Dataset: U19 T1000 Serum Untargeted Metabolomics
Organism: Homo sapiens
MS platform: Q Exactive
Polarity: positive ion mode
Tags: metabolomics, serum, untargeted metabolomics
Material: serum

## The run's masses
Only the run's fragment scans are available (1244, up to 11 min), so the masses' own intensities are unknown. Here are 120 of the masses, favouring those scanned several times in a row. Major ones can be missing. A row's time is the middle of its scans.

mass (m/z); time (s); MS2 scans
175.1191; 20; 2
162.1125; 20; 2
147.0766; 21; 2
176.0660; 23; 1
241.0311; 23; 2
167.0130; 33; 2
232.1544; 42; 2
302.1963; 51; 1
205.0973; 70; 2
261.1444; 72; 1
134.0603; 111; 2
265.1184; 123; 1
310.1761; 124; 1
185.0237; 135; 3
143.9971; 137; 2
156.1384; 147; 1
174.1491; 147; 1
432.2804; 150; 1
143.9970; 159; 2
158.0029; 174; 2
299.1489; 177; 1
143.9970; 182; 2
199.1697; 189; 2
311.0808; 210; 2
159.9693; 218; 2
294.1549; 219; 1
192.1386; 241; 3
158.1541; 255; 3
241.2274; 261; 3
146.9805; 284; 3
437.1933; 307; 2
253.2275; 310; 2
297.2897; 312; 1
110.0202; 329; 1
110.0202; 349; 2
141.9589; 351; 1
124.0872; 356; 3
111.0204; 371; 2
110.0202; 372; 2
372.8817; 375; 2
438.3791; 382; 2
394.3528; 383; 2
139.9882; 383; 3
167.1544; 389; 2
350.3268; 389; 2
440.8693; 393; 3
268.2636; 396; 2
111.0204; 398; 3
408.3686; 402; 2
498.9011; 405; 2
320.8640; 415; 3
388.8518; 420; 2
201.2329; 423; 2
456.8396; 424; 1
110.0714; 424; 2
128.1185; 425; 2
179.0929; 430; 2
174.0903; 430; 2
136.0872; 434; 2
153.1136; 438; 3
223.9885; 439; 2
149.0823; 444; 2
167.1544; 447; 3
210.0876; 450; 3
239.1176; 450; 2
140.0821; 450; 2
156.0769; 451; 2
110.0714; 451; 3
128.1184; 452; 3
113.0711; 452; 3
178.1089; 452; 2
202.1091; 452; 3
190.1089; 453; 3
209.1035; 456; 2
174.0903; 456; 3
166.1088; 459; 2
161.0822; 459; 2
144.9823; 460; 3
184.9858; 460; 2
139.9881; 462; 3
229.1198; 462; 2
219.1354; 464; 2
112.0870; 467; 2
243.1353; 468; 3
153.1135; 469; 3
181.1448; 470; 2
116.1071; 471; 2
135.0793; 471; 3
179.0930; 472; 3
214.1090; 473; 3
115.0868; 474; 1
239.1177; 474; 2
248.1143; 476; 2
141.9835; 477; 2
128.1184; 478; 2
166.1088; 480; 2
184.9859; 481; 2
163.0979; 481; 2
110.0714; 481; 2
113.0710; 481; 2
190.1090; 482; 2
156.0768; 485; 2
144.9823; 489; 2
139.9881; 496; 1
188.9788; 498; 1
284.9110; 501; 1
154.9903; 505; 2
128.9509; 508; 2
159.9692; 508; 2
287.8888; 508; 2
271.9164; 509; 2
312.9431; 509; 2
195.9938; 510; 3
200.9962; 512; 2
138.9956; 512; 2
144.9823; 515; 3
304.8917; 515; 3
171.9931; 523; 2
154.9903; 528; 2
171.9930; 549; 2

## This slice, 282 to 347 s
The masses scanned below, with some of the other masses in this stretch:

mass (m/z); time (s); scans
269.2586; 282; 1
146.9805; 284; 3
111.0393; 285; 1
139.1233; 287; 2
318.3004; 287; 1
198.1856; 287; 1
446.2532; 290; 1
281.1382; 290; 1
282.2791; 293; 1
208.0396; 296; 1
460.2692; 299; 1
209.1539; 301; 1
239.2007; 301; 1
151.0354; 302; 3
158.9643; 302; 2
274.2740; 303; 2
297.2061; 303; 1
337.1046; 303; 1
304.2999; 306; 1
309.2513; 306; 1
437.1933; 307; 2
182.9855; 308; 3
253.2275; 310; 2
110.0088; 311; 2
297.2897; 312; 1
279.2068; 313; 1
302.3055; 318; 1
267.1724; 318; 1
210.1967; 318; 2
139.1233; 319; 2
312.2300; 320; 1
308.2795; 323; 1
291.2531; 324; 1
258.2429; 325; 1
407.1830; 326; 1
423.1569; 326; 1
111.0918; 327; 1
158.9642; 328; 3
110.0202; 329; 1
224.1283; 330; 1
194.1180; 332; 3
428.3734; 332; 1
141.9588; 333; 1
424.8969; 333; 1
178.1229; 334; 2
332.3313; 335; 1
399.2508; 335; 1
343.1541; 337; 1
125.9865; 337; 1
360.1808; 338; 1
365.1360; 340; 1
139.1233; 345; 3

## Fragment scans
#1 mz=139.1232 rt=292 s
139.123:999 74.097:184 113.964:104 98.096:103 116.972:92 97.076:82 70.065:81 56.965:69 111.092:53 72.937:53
Best ion formula, uncertain: C8H15N2+. Possibly formed in the source. Confidence 0.82.
Peak assignments:
  139.123 C8H15N2+ precursor
  111.092 C6H11N2+
  98.096 C6H12N+
  97.076 C5H9N2+
  74.097 C4H12N+
  70.065 C4H8N+

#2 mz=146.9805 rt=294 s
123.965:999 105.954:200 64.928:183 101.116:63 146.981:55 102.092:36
Likely inorganic or metal-containing ion. Confidence 0.80.

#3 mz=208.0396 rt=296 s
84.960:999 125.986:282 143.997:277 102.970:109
Likely calcium adduct ion: CaC7H10N3O2+. Confidence 0.80.

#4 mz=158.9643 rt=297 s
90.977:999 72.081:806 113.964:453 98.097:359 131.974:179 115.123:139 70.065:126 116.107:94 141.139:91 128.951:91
Likely salt cluster ion. A better scan would help confirm this. Confidence 0.78.

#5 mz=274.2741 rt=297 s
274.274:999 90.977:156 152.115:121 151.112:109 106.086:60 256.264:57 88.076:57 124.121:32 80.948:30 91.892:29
Best ion formula, uncertain: C16H36NO2+.

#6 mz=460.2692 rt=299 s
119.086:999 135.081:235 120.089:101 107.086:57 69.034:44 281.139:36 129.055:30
Best ion formula, uncertain: C26H38NO6+. A better scan would help confirm this. Confidence 0.88.
Peak assignments:
  135.081 C9H11O+
  119.086 C9H11+
  107.086 C8H11+
  69.034 C4H5O+

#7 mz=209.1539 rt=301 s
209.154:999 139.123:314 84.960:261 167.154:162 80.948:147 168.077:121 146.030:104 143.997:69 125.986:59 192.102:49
Fragments with one fitting formula: 167.154 C10H19N2+, 139.123 C8H15N2+. No confident formula. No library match.

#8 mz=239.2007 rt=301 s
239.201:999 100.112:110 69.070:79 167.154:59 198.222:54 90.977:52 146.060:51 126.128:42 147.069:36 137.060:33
Best ion formula, uncertain: C15H27O2+. A better scan would help confirm this.

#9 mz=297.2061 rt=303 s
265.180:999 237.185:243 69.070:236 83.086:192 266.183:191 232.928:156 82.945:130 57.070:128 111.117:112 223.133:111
Best ion formula, uncertain: C17H29O4+. Confidence 0.80.
Peak assignments:
  265.180 C16H25O3+
  237.185 C15H25O2+
  223.133 C13H19O3+
  111.117 C8H15+
  83.086 C6H11+
  69.070 C5H9+
  57.070 C4H9+

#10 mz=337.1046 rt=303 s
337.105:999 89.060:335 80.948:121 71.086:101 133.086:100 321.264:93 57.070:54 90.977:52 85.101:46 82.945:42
Best ion formula, uncertain: C18H18NaO5+. This ion alone may not settle the call. Confidence 0.81.
Peak assignments:
  337.105 C18H18NaO5+ precursor
  85.101 C6H13+
  71.086 C5H11+
  57.070 C4H9+

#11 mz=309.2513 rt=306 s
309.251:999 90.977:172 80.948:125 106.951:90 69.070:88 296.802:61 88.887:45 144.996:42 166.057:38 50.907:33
Best ion formula, uncertain: C16H34N2NaO2+. This ion alone may not settle the call.

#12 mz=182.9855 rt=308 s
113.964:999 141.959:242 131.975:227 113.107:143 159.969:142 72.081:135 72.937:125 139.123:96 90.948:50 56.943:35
Likely inorganic or metal-containing ion. Confidence 0.80.

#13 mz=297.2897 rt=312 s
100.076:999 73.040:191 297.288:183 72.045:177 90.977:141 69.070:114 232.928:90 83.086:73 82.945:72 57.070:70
[M+H]+ of C18H36N2O; a weak lead is [(Z)-heptadec-8-enyl]urea, CCCCCCCCC=CCCCCCCCNC(N)=O or something close to it. Confidence 0.57.
Peak assignments:
  297.288 C18H37N2O+ precursor
  100.076 C5H10NO+
  83.086 C6H11+
  73.040 C2H5N2O+
  72.045 C3H6NO+
  69.070 C5H9+
  57.070 C4H9+

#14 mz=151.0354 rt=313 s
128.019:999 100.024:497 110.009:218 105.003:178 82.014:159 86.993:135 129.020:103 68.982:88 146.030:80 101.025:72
Likely magnesium adduct ion: MgC5H7N2O2+. Confidence 0.79.

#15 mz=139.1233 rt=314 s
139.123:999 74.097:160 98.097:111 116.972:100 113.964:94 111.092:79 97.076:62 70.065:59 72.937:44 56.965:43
Best ion formula, uncertain: C8H15N2+. A better scan would help confirm this. Confidence 0.83.
Peak assignments:
  139.123 C8H15N2+ precursor
  111.092 C6H11N2+
  98.097 C6H12N+
  97.076 C5H9N2+
  74.097 C4H12N+
  70.065 C4H8N+

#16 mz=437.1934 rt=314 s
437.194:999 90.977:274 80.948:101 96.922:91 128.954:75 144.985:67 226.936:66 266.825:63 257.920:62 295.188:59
Best ion formula, uncertain: C24H30NaO6+. A better scan would help confirm this.

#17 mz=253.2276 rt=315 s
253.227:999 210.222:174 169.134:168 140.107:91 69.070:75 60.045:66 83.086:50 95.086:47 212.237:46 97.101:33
Best ion formula, uncertain: C15H29N2O+. Confidence 0.81.
Peak assignments:
  253.227 C15H29N2O+ precursor
  210.222 C14H28N+
  169.134 C9H17N2O+
  140.107 C8H14NO+
  97.101 C7H13+
  95.086 C7H11+
  83.086 C6H11+
  69.070 C5H9+
  60.045 C2H6NO+

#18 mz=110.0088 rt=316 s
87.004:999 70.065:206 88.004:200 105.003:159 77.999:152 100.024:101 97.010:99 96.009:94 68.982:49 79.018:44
Likely magnesium adduct ion: MgC3H4NO2+. Confidence 0.94.

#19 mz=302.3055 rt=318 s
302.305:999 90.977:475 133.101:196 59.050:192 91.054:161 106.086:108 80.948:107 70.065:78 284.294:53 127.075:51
Ion C18H40NO2+, likely [M+H]+ of C18H39NO2; structure open.

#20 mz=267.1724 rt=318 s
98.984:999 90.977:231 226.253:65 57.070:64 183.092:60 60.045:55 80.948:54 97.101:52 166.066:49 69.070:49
Tentatively Tributyl phosphate, CCCCOP(=O)(OCCCC)OCCCC (C12H27O4P, [M+H]+). Confidence 0.61.
Ranked candidates for C12H27O4P [M+H]+:
  Tributyl phosphate, CCCCOP(=O)(OCCCC)OCCCC: 0.61
  Triisobutyl phosphate, CC(C)COP(=O)(OCC(C)C)OCC(C)C: 0.06
  something else: 0.33
Peak assignments:
  98.984 H4O4P+
  97.101 C7H13+
  69.070 C5H9+
  57.070 C4H9+

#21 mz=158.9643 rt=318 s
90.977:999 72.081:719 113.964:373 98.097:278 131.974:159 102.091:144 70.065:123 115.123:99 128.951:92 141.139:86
Likely salt cluster ion. A better scan would help confirm this. Confidence 0.78.

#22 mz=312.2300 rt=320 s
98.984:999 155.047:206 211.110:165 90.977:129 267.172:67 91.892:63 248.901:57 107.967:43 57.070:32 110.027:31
Best ion formula, uncertain: C16H35KNO2+. This ion alone may not settle the call. Confidence 0.86.
Peak assignments:
  267.172 C14H28KO2+
  211.110 C10H20KO2+
  155.047 C6H12KO2+
  98.984 C2H4KO2+

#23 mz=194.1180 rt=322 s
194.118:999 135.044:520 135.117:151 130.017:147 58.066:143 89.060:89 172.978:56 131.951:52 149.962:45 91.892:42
Best ion formula, uncertain: C11H16NO2+. Confidence 0.62.
Ranked candidates:
  (3-carboxyphenyl)methyl-trimethylazanium, C[N+](C)(C)Cc1cccc(C(=O)O)c1 as [M]+: 0.34
  (4-carboxyphenyl)methyl-trimethylazanium, C[N+](C)(C)Cc1ccc(C(=O)O)cc1 as [M]+: 0.12
  1,3-Benzodioxolylbutanamine, CCC(N)Cc1ccc2c(c1)OCO2 as [M+H]+: 0.05
  something else: 0.49
Peak assignments:
  194.118 C11H16NO2+ precursor
  135.117 C10H15+
  135.044 C8H7O2+
  58.066 C3H8N+

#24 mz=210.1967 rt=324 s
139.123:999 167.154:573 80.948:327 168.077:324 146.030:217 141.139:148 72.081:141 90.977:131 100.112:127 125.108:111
Best ion formula, uncertain: C12H24N3+. Confidence 0.58.
Peak assignments:
  167.154 C10H19N2+
  141.139 C8H17N2+
  139.123 C8H15N2+
  125.108 C7H13N2+
  100.112 C6H14N+
  72.081 C4H10N+

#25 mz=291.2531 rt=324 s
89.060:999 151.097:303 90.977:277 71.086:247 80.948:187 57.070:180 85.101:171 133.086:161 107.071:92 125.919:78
[M+H]+ of C16H34O4; probably 2-[2-(2-decoxyethoxy)ethoxy]ethanol, CCCCCCCCCCOCCOCCOCCO or a near isomer. Confidence 0.72.
Peak assignments:
  151.097 C6H15O4+
  107.071 C4H11O3+
  85.101 C6H13+
  71.086 C5H11+
  57.070 C4H9+

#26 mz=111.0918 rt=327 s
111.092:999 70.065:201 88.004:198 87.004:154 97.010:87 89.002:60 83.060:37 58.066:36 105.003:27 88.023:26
The ion is C6H11N2+. A better scan would help confirm this.

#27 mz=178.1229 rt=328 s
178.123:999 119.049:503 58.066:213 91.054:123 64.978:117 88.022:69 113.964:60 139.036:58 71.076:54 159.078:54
Ion C11H16NO+, likely [M+H]+ of C11H15NO; structure open. A better scan would help confirm this. Confidence 0.86.
Peak assignments:
  178.123 C11H16NO+ precursor
  119.049 C8H7O+
  91.054 C7H7+
  58.066 C3H8N+

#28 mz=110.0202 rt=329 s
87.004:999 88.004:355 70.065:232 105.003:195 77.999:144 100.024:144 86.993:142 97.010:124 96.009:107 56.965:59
Likely inorganic or metal-containing ion. Confidence 0.91.

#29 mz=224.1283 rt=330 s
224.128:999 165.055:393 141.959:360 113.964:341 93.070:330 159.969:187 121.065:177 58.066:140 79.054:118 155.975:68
The ion is C12H18NO3+.

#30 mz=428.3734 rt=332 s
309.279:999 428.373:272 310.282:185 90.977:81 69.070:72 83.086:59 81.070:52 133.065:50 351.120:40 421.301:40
The ion is C25H50NO4+. A better scan would help confirm this. Confidence 0.97.
Ranked candidates for C25H50NO4 [M]+:
  CCCCCCCCC=CCCCCCCCC(=O)OCC[N+](C)(CCO)CCO: 0.22
  CCCCCCCCCCCCCCCC(CC(=O)OCC[N+](C)(C)C)OC(C)=O (in silico): 0.04
  something else: 0.74
Peak assignments:
  428.373 C25H50NO4+ precursor
  309.279 C20H37O2+
  133.065 C9H9O+
  83.086 C6H11+
  81.070 C6H9+
  69.070 C5H9+

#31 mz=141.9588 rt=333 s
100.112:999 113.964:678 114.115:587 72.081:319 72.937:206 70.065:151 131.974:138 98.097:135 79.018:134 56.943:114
Losses from the precursor: CO to 113.964. No confident formula. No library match.

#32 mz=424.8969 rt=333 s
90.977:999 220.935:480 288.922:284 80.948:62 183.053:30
Likely inorganic or metal-containing ion. A better scan would help confirm this. Confidence 0.78.

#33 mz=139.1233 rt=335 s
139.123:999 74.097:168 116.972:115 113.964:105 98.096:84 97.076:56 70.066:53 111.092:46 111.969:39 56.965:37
Best ion formula, uncertain: C8H15N2+. A better scan would help confirm this.

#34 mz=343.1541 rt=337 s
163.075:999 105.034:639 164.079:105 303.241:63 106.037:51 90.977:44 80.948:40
[M+H]+ of C20H22O5; probably Di(propylene glycol) dibenzoate, CC(COCC(C)OC(=O)c1ccccc1)OC(=O)c1ccccc1 or a near isomer. Confidence 0.83. Class: Benzene and substituted derivatives. A better scan would help confirm this.
Ranked candidates for C20H22O5 [M+H]+:
  Di(propylene glycol) dibenzoate, CC(COCC(C)OC(=O)c1ccccc1)OC(=O)c1ccccc1: 0.26
  2-(2-benzoyloxypropoxy)propyl benzoate, CC(COC(=O)c1ccccc1)OCC(C)OC(=O)c1ccccc1: 0.17
  3-(3-benzoyloxypropoxy)propyl benzoate, O=C(OCCCOCCCOC(=O)c1ccccc1)c1ccccc1: 0.06
  2-(1-benzoyloxypropan-2-yloxy)propyl benzoate, CC(COC(=O)c1ccccc1)OC(C)COC(=O)c1ccccc1: 0.03
  something else: 0.48
Peak assignments:
  163.075 C10H11O2+
  105.034 C7H5O+

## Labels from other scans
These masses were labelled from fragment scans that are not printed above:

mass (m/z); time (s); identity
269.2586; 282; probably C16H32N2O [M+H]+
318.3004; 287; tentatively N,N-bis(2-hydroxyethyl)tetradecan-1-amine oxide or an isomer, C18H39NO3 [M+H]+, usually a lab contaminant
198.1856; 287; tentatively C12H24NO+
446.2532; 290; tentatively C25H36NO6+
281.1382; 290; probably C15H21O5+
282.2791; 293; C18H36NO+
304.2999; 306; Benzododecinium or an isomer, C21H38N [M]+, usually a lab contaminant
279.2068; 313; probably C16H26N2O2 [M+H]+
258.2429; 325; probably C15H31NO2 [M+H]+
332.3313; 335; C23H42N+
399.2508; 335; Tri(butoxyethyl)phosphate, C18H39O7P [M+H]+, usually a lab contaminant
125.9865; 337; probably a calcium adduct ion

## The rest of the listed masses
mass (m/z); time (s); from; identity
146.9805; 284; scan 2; probably an inorganic or metal-containing ion
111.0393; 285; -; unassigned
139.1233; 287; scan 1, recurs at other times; tentatively C8H15N2+ (perhaps background, or a peak's tail)
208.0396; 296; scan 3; probably a calcium adduct ion
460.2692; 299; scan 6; tentatively C26H38NO6+
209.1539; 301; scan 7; unassigned
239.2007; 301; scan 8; tentatively C15H27O2+
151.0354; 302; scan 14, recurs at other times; probably a magnesium adduct ion (perhaps background, or a peak's tail)
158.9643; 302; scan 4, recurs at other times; probably a salt cluster ion (perhaps background, or a peak's tail)
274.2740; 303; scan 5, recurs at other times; tentatively C16H36NO2+ (perhaps background, or a peak's tail)
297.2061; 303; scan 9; tentatively C17H29O4+
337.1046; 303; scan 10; tentatively C18H18NaO5+
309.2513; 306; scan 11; tentatively C16H34N2NaO2+
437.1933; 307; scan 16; tentatively C24H30NaO6+
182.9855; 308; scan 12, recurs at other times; probably an inorganic or metal-containing ion (perhaps background, or a peak's tail)
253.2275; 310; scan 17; tentatively C15H29N2O+
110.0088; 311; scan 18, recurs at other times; probably a magnesium adduct ion (perhaps background, or a peak's tail)
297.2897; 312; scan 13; tentatively [(Z)-heptadec-8-enyl]urea or an isomer, C18H36N2O [M+H]+
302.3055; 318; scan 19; probably C18H39NO2 [M+H]+
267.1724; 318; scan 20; tentatively Tributyl phosphate, C12H27O4P [M+H]+, usually a lab contaminant
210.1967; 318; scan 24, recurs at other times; tentatively C12H24N3+ (perhaps background, or a peak's tail)
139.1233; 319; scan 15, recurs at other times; tentatively C8H15N2+ (perhaps background, or a peak's tail)
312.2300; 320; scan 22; tentatively C16H35KNO2+
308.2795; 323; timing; probably [M+NH4]+ of the molecule that gives 291.2531 (likely 2-[2-(2-decoxyethoxy)ethoxy]ethanol or an isomer), usually a lab contaminant
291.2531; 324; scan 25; likely 2-[2-(2-decoxyethoxy)ethoxy]ethanol or an isomer, C16H34O4 [M+H]+, usually a lab contaminant
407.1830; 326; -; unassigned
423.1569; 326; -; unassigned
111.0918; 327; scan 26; probably C6H11N2+
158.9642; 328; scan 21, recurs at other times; probably a salt cluster ion (perhaps background, or a peak's tail)
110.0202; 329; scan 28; probably an inorganic or metal-containing ion
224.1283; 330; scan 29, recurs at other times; probably C12H18NO3+ (perhaps background, or a peak's tail)
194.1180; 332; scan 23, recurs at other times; tentatively C11H16NO2+ (perhaps background, or a peak's tail)
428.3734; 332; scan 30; probably C25H50NO4+
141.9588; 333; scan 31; unassigned
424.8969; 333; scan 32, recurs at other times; probably an inorganic or metal-containing ion (perhaps background, or a peak's tail)
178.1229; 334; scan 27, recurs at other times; probably C11H15NO [M+H]+ (perhaps background, or a peak's tail)
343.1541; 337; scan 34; likely Di(propylene glycol) dibenzoate or an isomer, C20H22O5 [M+H]+, usually a lab contaminant
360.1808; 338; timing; probably [M+NH4]+ of the molecule that gives 343.1541 (likely Di(propylene glycol) dibenzoate or an isomer), usually a lab contaminant
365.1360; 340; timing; probably [M+Na]+ of the molecule that gives 343.1541 (likely Di(propylene glycol) dibenzoate or an isomer), usually a lab contaminant
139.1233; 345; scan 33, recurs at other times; tentatively C8H15N2+ (perhaps background, or a peak's tail)

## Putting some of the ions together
- At 324 s, 2 masses probably come from one molecule, likely 2-[2-(2-decoxyethoxy)ethoxy]ethanol or an isomer (C16H34O4), usually a lab contaminant: 291.2531 [M+H]+ and 308.2795 [M+NH4]+.
- At 337 s, 3 masses probably come from one molecule, likely Di(propylene glycol) dibenzoate or an isomer (C20H22O5), usually a lab contaminant: 343.1541 [M+H]+, 365.1360 [M+Na]+ and 360.1808 [M+NH4]+.